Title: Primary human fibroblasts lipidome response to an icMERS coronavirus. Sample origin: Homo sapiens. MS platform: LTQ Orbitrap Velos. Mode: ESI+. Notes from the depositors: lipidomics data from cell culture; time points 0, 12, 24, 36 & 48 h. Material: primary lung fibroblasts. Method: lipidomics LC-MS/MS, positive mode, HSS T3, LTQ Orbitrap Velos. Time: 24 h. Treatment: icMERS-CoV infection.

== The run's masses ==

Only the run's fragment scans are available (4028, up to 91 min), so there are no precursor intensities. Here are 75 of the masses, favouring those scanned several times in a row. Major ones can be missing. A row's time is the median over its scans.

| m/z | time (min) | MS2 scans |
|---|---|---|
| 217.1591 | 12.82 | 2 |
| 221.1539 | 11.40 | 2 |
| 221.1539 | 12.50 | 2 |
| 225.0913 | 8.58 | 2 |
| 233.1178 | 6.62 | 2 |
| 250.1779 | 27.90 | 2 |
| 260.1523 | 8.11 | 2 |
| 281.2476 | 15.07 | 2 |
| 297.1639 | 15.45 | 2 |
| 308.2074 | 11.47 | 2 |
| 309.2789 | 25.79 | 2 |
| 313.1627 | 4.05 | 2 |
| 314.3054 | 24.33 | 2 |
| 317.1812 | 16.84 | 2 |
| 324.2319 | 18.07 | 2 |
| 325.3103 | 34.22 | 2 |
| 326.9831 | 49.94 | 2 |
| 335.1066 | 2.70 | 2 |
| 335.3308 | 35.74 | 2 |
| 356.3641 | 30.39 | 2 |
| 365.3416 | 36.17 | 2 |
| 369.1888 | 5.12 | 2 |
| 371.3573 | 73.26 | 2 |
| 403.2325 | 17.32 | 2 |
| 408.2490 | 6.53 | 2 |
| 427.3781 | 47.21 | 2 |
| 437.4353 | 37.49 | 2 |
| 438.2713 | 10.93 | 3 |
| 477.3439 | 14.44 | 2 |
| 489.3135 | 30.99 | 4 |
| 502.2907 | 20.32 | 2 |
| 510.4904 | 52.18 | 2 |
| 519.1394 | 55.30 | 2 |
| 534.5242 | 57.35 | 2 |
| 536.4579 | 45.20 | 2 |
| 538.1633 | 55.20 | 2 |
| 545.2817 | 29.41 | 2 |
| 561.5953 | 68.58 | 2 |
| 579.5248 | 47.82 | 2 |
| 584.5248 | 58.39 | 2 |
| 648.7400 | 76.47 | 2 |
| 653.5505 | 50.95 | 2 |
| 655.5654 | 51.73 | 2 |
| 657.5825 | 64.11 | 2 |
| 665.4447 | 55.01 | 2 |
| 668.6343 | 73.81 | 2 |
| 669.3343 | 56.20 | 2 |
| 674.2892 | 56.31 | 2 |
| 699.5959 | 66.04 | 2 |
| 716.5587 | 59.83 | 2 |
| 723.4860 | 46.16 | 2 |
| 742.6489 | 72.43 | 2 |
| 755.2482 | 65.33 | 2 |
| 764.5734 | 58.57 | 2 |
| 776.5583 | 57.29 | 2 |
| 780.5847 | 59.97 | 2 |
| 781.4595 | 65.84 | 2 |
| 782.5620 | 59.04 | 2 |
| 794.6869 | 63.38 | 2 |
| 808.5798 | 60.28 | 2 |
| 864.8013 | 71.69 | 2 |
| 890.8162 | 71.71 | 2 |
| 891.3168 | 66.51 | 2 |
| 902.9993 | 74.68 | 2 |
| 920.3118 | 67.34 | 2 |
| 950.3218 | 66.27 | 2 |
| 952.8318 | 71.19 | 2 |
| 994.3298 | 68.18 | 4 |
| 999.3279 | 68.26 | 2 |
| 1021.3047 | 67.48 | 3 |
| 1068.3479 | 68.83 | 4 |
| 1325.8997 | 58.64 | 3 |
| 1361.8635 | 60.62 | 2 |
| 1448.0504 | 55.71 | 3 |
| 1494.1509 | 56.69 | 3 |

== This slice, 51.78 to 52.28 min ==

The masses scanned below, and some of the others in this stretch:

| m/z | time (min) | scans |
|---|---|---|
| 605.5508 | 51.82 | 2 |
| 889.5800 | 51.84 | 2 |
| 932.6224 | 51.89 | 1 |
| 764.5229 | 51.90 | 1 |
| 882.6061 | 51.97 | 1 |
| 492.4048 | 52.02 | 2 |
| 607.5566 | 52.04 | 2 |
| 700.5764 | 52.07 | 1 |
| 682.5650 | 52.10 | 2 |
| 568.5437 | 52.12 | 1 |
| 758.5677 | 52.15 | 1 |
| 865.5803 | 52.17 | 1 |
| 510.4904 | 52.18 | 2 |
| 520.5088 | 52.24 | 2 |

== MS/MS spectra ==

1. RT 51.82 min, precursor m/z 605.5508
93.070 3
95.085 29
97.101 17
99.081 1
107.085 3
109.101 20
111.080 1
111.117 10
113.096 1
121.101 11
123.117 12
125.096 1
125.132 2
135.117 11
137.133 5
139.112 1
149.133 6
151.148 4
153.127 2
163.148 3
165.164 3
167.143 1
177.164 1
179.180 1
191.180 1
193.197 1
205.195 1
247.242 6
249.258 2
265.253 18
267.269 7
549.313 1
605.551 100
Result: Ion C39H73O4+, likely [M+H-H2O]+ of C39H74O5; structure open. Confidence 0.95.
Peaks:
  93.070 C7H9+
  95.085 C7H11+
  97.101 C7H13+
  107.085 C8H11+
  109.101 C8H13+
  111.117 C8H15+
  121.101 C9H13+
  123.117 C9H15+
  125.132 C9H17+
  135.117 C10H15+
  137.133 C10H17+
  149.133 C11H17+
  151.148 C11H19+
  153.127 C10H17O+
  163.148 C12H19+
  165.164 C12H21+
  177.164 C13H21+
  247.242 C18H31+
  249.258 C18H33+
  265.253 C18H33O+
  267.269 C18H35O+
  605.551 precursor

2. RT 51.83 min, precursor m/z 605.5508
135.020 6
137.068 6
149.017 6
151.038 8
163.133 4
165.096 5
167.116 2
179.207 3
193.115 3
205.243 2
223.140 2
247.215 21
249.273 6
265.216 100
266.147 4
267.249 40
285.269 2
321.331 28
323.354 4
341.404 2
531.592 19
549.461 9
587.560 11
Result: Tentative composition C39H73O4+.

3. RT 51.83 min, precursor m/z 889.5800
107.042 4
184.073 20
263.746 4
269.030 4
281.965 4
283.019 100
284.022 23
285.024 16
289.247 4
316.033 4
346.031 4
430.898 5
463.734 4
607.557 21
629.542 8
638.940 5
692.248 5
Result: Tentative composition C47H86O13P+. This ion alone may not settle the call.

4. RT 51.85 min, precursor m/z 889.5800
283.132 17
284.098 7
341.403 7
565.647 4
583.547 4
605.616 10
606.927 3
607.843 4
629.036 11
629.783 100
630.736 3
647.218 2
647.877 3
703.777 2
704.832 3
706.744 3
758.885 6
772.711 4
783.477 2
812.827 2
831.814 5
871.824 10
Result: Tentative composition C47H86O13P+. This ion alone may not settle the call. Much of the strong signal is not assigned to this ion.

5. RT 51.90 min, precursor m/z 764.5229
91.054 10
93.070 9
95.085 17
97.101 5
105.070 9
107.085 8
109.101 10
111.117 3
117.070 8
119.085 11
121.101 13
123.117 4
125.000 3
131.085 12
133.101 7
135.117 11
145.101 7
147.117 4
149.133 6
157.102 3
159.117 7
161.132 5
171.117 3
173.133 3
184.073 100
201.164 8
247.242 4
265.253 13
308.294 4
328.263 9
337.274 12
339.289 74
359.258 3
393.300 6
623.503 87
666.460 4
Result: Composition C43H75NO8P+; not identified further. Confidence 0.99.
Peaks:
  91.054 C7H7+
  93.070 C7H9+
  95.085 C7H11+
  97.101 C7H13+
  105.070 C8H9+
  107.085 C8H11+
  109.101 C8H13+
  117.070 C9H9+
  119.085 C9H11+
  121.101 C9H13+
  123.117 C9H15+
  131.085 C10H11+
  133.101 C10H13+
  135.117 C10H15+
  145.101 C11H13+
  147.117 C11H15+
  149.133 C11H17+
  159.117 C12H15+
  161.132 C12H17+
  184.073 C5H15NO4P+
  201.164 C15H21+
  247.242 C18H31+
  265.253 C18H33O+
  328.263 C22H34NO+
  337.274 C21H37O3+
  339.289 C21H39O3+
  393.300 C24H41O4+
  623.503 C41H67O4+

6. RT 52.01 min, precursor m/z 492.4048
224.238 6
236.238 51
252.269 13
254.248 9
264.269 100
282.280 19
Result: Tentative composition C30H54NO4+. Confidence 0.57.
Peaks:
  224.238 C15H30N+
  236.238 C16H30N+
  252.269 C17H34N+
  254.248 C16H32NO+
  264.269 C18H34N+
  282.280 C18H36NO+

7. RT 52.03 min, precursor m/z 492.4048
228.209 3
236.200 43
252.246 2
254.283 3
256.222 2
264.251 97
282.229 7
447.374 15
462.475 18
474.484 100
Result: Tentative composition C30H54NO4+. This ion alone may not settle the call. Much of the strong signal is not assigned to this ion.

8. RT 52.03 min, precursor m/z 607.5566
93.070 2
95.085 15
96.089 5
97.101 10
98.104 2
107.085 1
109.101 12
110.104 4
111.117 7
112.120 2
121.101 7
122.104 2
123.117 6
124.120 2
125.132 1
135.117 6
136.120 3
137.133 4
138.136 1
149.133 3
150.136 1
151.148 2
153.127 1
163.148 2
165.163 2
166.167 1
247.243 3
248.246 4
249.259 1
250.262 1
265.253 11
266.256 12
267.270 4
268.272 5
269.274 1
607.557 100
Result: Tentative composition C39H73O4+.

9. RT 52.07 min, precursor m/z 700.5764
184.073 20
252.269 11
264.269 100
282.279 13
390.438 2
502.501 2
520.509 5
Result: hexosylceramide; HexCer 18:1;O2/16:0; C40H77NO8; [M+H]+.
Peaks:
  252.269 C17H34N+
  264.269 C18H34N+
  282.279 C18H36NO+
  520.509 C34H66NO2+

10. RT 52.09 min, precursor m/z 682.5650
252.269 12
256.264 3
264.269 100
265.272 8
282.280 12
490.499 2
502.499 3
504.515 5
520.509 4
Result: A weak lead: HexCer 34:1;O2, C40H77NO8, [M+H-H2O]+. Confidence 0.53.
Peaks:
  252.269 C17H34N+
  264.269 C18H34N+
  282.280 C18H36NO+
  504.515 C34H66NO+

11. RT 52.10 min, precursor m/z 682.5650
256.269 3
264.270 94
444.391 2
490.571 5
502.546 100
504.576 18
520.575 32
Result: Probably HexCer 34:1;O2, C40H77NO8, as [M+H-H2O]+. This scan alone may not settle the call. Confidence 0.75.
Peaks:
  264.270 C18H34N+

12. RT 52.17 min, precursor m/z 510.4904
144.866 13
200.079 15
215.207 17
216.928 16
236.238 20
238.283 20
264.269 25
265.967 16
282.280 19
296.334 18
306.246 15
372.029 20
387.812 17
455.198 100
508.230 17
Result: Tentative composition C32H64NO3+. This scan alone may not settle the call.

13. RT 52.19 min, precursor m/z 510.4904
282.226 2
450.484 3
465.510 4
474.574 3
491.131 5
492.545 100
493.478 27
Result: Tentative composition C32H64NO3+. This scan alone may not settle the call. Much of the strong signal is not assigned to this ion.

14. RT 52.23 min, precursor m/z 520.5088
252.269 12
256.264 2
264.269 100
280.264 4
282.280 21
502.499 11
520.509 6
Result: [M+H-H2O]+ of Cer 18:1;O2/16:0, C34H67NO3 (rule-based lipid annotation).
Peaks:
  252.269 C17H34N+
  264.269 C18H34N+
  282.280 C18H36NO+
  502.499 C34H64NO+
  520.509 precursor

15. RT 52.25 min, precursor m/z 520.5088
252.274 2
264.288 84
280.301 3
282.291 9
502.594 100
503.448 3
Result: Composition C34H66NO2+; not identified further. This scan alone may not settle the call. Much of the strong signal is not assigned to this ion.

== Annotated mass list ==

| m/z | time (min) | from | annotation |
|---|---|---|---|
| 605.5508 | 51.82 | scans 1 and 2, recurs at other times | probably C39H74O5 [M+H-H2O]+ (perhaps background, or a peak's tail) |
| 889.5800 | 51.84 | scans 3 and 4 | tentatively C47H86O13P+ |
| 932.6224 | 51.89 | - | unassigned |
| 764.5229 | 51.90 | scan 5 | C43H75NO8P+ |
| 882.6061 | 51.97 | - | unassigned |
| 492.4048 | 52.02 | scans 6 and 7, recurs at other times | tentatively C30H54NO4+ (perhaps background, or a peak's tail) |
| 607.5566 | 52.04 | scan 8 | perhaps an isotope peak of C39H73O4+ |
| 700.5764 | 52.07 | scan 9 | HexCer 18:1;O2/16:0, C40H77NO8 [M+H]+ |
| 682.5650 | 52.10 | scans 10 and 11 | likely HexCer 34:1;O2, C40H77NO8 [M+H-H2O]+ |
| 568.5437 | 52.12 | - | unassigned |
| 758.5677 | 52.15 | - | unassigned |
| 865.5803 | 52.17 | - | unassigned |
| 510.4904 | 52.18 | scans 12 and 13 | tentatively C32H64NO3+ |
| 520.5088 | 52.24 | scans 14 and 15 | Cer 18:1;O2/16:0, C34H67NO3 [M+H-H2O]+ |